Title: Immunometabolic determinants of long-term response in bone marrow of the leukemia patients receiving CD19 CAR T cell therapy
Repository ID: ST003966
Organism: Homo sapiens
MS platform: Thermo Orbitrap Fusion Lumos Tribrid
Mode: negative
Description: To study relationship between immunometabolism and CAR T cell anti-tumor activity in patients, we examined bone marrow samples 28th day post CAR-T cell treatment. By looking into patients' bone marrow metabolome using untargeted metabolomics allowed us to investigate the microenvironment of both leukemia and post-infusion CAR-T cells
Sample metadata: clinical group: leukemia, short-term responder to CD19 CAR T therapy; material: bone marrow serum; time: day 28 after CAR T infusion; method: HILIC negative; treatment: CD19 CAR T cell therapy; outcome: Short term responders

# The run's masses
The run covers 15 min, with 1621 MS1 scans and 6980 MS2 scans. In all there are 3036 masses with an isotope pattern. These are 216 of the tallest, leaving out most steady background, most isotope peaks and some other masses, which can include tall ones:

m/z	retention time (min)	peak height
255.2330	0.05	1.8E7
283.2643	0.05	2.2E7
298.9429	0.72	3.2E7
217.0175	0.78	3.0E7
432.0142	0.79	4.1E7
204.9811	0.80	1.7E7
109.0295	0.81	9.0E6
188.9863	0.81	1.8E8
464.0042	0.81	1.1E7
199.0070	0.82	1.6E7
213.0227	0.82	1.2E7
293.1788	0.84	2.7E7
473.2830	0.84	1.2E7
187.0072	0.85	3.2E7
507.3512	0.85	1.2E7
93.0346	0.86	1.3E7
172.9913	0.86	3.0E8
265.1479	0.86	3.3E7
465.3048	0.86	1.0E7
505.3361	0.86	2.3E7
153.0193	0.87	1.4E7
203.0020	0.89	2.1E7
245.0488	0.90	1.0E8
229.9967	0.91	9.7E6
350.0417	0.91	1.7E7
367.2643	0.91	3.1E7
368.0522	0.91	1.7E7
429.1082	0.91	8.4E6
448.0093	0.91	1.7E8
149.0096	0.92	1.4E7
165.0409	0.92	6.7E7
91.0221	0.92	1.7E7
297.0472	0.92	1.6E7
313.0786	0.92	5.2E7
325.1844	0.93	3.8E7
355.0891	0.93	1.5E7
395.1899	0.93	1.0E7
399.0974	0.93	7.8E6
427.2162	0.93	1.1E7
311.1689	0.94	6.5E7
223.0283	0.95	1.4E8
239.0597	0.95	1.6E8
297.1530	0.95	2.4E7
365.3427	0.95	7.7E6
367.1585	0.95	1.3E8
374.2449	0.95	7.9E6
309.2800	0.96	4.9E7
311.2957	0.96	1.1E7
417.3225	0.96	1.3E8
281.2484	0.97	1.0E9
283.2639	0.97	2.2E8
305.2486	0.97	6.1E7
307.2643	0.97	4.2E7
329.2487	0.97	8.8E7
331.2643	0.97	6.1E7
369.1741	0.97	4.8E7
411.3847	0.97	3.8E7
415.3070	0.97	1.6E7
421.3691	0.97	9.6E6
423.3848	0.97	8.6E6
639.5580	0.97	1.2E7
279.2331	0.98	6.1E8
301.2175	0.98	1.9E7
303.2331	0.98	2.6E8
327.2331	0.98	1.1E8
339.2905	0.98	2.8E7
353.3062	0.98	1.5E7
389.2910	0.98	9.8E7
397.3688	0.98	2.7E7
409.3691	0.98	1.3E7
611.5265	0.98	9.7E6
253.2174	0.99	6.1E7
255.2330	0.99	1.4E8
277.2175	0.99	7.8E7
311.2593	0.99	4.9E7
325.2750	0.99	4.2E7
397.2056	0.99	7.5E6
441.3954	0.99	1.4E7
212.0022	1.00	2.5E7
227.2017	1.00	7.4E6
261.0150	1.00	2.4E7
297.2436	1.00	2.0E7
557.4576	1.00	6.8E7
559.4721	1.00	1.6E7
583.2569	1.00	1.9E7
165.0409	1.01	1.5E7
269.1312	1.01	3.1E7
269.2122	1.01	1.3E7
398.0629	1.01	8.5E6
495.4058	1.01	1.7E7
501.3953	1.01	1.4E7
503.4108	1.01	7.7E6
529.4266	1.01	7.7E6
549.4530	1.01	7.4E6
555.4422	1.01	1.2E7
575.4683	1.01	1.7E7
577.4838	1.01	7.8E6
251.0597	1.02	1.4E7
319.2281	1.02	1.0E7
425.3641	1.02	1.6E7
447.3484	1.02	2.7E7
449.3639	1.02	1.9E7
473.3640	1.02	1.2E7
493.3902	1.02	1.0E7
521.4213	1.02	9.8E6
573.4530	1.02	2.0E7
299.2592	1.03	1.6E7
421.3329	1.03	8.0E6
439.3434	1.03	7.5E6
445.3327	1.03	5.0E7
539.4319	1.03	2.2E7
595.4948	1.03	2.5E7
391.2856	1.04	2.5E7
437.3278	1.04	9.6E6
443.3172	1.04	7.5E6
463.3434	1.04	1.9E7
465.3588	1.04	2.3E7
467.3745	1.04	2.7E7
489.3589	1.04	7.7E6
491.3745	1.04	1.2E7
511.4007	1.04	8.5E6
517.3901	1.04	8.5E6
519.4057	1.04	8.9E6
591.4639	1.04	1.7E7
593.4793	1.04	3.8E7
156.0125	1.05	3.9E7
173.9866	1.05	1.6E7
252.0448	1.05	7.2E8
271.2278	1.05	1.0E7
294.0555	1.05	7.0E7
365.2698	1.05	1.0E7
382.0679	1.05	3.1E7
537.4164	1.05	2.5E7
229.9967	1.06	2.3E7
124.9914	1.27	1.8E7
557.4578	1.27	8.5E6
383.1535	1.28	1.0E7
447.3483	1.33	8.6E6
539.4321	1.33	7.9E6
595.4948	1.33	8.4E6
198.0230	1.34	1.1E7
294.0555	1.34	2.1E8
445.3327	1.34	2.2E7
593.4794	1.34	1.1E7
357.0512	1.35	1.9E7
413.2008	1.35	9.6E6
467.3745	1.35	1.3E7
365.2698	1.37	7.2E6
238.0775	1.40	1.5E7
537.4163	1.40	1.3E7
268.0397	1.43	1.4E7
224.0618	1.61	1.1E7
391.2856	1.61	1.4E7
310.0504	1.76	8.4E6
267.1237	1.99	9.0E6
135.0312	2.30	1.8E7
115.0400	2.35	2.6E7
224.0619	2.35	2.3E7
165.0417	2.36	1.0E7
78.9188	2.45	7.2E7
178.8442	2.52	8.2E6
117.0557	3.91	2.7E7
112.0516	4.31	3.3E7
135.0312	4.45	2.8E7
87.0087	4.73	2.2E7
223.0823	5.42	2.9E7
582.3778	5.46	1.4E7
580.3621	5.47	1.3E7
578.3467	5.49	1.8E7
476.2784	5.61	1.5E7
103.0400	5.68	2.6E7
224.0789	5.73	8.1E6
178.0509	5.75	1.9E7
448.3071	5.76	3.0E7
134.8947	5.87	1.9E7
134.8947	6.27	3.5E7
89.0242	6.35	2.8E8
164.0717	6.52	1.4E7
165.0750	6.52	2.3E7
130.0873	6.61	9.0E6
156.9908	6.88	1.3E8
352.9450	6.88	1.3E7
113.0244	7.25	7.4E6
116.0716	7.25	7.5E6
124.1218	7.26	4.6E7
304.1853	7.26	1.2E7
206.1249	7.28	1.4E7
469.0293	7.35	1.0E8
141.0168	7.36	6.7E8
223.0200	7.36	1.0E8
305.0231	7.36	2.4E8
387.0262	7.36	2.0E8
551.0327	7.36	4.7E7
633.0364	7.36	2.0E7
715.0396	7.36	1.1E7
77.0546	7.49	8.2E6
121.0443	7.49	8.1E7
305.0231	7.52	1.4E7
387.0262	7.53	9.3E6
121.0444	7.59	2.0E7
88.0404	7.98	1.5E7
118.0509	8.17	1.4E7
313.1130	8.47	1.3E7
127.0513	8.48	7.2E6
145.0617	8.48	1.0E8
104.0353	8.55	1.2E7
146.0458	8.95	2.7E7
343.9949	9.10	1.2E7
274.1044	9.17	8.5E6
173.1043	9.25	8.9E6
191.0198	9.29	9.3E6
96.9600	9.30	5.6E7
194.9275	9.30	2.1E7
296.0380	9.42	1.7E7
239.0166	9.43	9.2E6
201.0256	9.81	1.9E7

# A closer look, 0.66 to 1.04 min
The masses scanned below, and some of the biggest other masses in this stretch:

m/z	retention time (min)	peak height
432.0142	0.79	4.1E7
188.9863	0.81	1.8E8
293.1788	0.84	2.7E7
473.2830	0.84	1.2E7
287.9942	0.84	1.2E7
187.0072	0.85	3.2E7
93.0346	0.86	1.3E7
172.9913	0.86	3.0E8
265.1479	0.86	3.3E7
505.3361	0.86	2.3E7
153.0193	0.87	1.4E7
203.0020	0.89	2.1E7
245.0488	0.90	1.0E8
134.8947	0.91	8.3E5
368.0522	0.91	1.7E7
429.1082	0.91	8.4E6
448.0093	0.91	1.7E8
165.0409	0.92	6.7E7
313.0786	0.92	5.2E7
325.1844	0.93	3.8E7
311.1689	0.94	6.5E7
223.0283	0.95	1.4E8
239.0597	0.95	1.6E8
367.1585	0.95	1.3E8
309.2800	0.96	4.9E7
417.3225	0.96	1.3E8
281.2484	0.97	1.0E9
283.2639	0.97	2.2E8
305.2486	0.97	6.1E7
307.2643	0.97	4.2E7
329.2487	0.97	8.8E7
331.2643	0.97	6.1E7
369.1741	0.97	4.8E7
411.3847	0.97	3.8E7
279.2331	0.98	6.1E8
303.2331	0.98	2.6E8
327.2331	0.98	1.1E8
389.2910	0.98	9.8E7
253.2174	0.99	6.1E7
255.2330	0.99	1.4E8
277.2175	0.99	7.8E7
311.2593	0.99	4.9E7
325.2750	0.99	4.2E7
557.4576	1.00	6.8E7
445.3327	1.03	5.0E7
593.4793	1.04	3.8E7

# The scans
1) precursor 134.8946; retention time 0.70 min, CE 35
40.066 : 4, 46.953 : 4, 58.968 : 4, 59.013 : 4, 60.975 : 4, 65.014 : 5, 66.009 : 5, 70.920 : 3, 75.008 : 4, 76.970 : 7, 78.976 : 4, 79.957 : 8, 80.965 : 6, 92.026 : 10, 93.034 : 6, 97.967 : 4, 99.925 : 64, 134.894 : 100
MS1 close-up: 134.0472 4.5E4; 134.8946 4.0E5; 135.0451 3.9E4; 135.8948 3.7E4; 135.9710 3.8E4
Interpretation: No confident match or formula.

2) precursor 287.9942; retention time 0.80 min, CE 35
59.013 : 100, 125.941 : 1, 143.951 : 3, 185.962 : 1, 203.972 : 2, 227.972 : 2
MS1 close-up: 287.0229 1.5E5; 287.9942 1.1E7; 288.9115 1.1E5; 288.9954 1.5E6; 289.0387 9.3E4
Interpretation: Formula candidates: C8H8N3O5P2-, score 0.33. Fragments with one fitting formula: 59.013 C2H3O2-.

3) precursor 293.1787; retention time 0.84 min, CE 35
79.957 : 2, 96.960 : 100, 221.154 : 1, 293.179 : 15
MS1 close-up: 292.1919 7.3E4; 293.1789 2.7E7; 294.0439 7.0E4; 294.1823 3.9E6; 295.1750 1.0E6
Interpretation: Ion C14H29O4S-, likely [M-H]- of C14H30O4S; structure open. Confidence 0.96.
Fragment ions: 293.179 C14H29O4S- (precursor); 96.960 HO4S-

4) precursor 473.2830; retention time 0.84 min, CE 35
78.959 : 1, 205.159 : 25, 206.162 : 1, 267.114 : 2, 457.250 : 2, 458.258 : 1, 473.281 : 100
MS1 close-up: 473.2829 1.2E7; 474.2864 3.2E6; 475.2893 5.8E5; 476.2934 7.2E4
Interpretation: Ion C28H42O4P-, likely [M-H]- of C28H43O4P; structure open. Confidence 0.97.
Structure candidates for C28H43O4P [M-H]-, most likely first: 44% bis(2,4-ditert-butylphenyl) hydrogen phosphate, CC(C)(C)c1ccc(OP(=O)(O)Oc2ccc(C(C)(C)C)cc2C(C)(C)C)c(C(C)(C)C)c1; 11% bis(3,5-ditert-butyl-4-hydroxyphenyl)phosphinic acid, CC(C)(C)c1cc(P(=O)(O)c2cc(C(C)(C)C)c(O)c(C(C)(C)C)c2)cc(C(C)(C)C)c1O; 4% bis(3,5-ditert-butylphenyl) hydrogen phosphate, CC(C)(C)c1cc(OP(=O)(O)Oc2cc(C(C)(C)C)cc(C(C)(C)C)c2)cc(C(C)(C)C)c1; 41% not listed
Fragment ions: 473.281 C28H42O4P- (precursor); 457.250 C27H38O4P- (loss of CH4); 267.114 C14H20O3P-; 205.159 C14H21O-

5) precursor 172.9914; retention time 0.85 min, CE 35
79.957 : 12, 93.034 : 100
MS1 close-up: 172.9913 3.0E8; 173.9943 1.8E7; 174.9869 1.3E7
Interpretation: Best structure, with high confidence: Phenylsulfate, O=S(=O)(O)Oc1ccccc1 (C6H6O4S, [M-H]-). Confidence 0.94. Likely class: Organic sulfuric acids and derivatives.
Structure candidates for C6H6O4S [M-H]-, most likely first: 94% Phenylsulfate, O=S(=O)(O)Oc1ccccc1; 6% not listed
Fragment ions: 93.034 C6H5O- (piece *Oc1ccccc1)

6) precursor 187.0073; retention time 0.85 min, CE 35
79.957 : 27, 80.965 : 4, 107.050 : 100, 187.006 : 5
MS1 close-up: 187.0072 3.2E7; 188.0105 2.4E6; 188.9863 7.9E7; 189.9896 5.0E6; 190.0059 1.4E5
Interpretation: Ion C7H7O4S-, likely [M-H]- of C7H8O4S; structure open. Confidence 1.00.
Structure candidates for C7H8O4S [M-H]-, most likely first: 47% p-Cresol sulfate, Cc1ccc(OS(=O)(=O)O)cc1; 5% o-cresol sulfate, Cc1ccccc1OS(=O)(=O)O; 48% not listed
Fragment ions: 187.006 C7H7O4S- (precursor); 107.050 C7H7O- (loss of SO3); 80.965 HO3S-

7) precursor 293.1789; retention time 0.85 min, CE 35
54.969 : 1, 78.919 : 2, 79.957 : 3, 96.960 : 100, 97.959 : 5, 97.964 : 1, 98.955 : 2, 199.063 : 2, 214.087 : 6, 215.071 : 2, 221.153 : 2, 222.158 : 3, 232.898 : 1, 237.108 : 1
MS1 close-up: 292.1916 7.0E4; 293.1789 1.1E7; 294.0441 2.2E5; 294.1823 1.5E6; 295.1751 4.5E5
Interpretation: Ion C14H29O4S-, likely [M-H]- of C14H30O4S; structure open. A better scan would help confirm this. Confidence 0.92.
Fragment ions: 96.960 HO4S-

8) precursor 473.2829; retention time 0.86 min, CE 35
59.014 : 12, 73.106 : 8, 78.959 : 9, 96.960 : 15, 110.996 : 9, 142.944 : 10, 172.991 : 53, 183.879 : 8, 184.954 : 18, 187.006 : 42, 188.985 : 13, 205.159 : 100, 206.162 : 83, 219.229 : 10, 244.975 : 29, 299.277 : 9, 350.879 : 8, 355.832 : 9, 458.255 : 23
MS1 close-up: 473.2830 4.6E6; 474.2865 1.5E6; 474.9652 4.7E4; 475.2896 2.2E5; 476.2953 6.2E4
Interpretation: Ion C28H42O4P-, likely [M-H]- of C28H43O4P; structure open. Much of the strong signal is not assigned to this ion.

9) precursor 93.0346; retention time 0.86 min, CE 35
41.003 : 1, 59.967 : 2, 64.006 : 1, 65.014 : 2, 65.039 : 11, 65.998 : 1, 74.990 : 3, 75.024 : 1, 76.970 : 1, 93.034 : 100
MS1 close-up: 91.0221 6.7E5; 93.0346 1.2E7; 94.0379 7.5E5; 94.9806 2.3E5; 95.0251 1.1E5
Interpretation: Appears at about the same time as scan 5, which has this ion among its fragments, so it may be a piece formed before the scan. Going by this scan only: Ion C6H5O-, likely [M-H]- of C6H6O; structure open. Confidence 0.96.
Structure candidates for C6H6O [M-H]-, most likely first: 39% Phenol, Oc1ccccc1; 5% cyclopenta-2,4-dien-1-ylidenemethanol, OC=C1C=CC=C1; 5% 3-methylidenecyclopenta-1,4-dien-1-ol, C=C1C=CC(O)=C1; 51% not listed
Fragment ions: 93.034 C6H5O- (precursor); 65.039 C5H5- (loss of CO); 41.003 C2HO- (loss of C4H4)

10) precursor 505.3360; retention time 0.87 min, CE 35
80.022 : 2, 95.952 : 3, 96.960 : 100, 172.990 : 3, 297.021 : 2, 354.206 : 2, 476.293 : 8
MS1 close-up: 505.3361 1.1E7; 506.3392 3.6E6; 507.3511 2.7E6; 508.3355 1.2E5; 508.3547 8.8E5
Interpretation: Tentative composition C30H49O4S-. Confidence 0.57.
Fragment ions: 96.960 HO4S-

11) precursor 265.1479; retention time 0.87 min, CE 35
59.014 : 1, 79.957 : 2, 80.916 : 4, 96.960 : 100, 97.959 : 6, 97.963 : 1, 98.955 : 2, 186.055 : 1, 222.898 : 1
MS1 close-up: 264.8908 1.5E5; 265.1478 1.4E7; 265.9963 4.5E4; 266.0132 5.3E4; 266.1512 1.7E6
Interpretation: [M-H]- of C12H26O4S; probably Dodecyl sulfate, CCCCCCCCCCCCOS(=O)(=O)O or a near isomer. Confidence 0.79. Likely class: Organic sulfuric acids and derivatives.
Fragment ions: 96.960 HO4S-

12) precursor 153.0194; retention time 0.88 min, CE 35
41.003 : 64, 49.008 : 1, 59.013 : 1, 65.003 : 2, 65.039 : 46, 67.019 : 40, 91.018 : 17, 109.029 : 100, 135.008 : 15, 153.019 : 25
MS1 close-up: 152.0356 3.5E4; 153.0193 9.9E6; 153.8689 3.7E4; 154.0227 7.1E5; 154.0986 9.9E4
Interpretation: The ion is C7H5O4-. Possibly formed in the source. Confidence 1.00.
Fragment ions: 153.019 C7H5O4- (precursor); 109.029 C6H5O2- (loss of CO2); 67.019 C4H3O- (loss of C3H2O3); 65.039 C5H5- (loss of C2O4); 41.003 C2HO-

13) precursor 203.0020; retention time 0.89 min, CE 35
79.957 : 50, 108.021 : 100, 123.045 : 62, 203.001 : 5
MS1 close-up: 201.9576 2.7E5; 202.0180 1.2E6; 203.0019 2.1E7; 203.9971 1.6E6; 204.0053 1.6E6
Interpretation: Ion C7H7O5S-, likely [M-H]- of C7H8O5S; structure open. Confidence 0.99.
Structure candidates for C7H8O5S [M-H]-, most likely first: 12% 2-Methoxyphenol sulfate, COc1ccccc1OS(=O)(=O)O; 3% 3-Methoxyphenol sulfate, COc1cccc(OS(=O)(=O)O)c1; 85% not listed
Fragment ions: 203.001 C7H7O5S- (precursor); 123.045 C7H7O2- (loss of SO3); 108.021 C6H4O2-•

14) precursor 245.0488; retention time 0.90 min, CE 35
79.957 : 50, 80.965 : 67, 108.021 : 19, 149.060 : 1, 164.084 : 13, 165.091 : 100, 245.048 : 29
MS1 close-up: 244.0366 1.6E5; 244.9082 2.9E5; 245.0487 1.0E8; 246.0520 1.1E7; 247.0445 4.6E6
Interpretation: Ion C10H13O5S-, likely [M-H]- of C10H14O5S; structure open. Confidence 0.99.
Structure candidates for C10H14O5S [M-H]-, most likely first: 29% (3-tert-butyl-4-hydroxyphenyl) hydrogen sulfate, CC(C)(C)c1cc(OS(=O)(=O)O)ccc1O; 6% (2-tert-butyl-4-hydroxyphenyl) hydrogen sulfate, CC(C)(C)c1cc(O)ccc1OS(=O)(=O)O (in silico); 65% not listed
Fragment ions: 245.048 C10H13O5S- (precursor); 165.091 C10H13O2- (loss of SO3); 164.084 C10H12O2-•; 108.021 C6H4O2-•; 80.965 HO3S-

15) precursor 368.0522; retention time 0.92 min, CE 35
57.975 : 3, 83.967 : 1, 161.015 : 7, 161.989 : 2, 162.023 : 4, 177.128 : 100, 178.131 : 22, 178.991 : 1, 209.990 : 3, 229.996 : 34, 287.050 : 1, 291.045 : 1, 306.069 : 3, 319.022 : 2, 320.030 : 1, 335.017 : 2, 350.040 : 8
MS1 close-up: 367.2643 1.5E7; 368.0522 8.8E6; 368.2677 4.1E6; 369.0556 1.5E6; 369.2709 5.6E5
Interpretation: Tentative composition C15H12F2N3O4S-. Possibly formed in the source. Much of the strong signal is not assigned to this ion.

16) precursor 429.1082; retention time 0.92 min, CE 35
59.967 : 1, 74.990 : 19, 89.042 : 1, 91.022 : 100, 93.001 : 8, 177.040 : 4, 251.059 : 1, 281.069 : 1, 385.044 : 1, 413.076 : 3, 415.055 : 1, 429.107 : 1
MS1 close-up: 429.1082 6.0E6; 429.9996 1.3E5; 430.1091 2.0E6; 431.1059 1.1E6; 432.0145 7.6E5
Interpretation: Formula candidates: C16H21N4O8S-, score 0.40.

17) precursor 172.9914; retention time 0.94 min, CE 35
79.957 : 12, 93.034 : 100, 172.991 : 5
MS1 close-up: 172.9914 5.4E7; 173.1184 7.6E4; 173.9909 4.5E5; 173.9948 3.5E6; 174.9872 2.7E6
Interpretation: Best structure, with high confidence: Phenylsulfate, O=S(=O)(O)Oc1ccccc1 (C6H6O4S, [M-H]-). Confidence 0.94.
Structure candidates for C6H6O4S [M-H]-, most likely first: 94% Phenylsulfate, O=S(=O)(O)Oc1ccccc1; 6% not listed
Fragment ions: 172.991 C6H5O4S- (precursor); 93.034 C6H5O- (piece *Oc1ccccc1)

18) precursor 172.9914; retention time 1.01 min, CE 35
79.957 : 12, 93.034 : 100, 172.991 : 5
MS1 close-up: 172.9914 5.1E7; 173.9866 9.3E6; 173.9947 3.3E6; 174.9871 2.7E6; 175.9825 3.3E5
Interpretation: Best structure, with high confidence: Phenylsulfate, O=S(=O)(O)Oc1ccccc1 (C6H6O4S, [M-H]-). Confidence 0.94.
Structure candidates for C6H6O4S [M-H]-, most likely first: 94% Phenylsulfate, O=S(=O)(O)Oc1ccccc1; 6% not listed
Fragment ions: 172.991 C6H5O4S- (precursor); 93.034 C6H5O- (piece *Oc1ccccc1)

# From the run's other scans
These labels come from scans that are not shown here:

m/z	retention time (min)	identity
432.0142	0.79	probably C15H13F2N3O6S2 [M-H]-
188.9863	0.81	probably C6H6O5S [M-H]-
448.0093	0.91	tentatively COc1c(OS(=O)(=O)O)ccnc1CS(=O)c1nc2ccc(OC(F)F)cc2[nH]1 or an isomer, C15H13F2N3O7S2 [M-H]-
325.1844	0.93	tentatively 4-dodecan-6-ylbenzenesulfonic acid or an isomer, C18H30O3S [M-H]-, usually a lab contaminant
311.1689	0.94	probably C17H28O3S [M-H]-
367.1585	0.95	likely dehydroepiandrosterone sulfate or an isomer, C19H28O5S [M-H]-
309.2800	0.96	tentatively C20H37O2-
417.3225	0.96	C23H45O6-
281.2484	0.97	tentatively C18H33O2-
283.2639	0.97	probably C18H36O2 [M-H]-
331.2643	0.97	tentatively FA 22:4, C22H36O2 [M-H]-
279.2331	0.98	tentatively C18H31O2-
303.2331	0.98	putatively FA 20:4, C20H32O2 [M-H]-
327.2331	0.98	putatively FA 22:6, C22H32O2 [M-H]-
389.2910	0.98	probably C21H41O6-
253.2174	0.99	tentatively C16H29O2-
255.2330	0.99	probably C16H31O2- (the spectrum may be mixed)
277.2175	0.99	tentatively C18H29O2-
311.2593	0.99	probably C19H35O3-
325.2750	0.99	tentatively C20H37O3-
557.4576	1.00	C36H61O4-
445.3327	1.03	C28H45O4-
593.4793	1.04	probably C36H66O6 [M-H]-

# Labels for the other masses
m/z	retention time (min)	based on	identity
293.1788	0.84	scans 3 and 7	probably C14H30O4S [M-H]-
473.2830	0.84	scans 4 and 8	probably C28H43O4P [M-H]-
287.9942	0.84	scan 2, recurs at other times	no label (perhaps background, or a peak's tail)
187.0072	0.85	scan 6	probably C7H8O4S [M-H]-
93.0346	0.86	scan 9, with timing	C6H5O-, probably an in-source fragment of the molecule that gives 172.9913 (Phenylsulfate)
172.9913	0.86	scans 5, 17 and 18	Phenylsulfate, C6H6O4S [M-H]-
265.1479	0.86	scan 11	likely Dodecyl sulfate or an isomer, C12H26O4S [M-H]-, usually a lab contaminant
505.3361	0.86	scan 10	tentatively C30H49O4S-
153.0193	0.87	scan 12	C7H5O4-
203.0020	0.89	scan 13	probably C7H8O5S [M-H]-
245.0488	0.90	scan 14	probably C10H14O5S [M-H]-
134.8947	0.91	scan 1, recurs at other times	no label (perhaps background, or a peak's tail)
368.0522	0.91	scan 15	tentatively C15H12F2N3O4S- (the spectrum may be mixed)
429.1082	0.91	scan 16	no label
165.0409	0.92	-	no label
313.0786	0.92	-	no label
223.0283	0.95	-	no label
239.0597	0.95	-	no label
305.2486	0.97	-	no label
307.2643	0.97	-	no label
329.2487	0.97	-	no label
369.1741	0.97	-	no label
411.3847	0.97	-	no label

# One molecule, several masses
- At 0.86 min, 2 masses probably come from one molecule, Phenylsulfate (C6H6O4S): 172.9913 [M-H]- and 93.0346 fragment.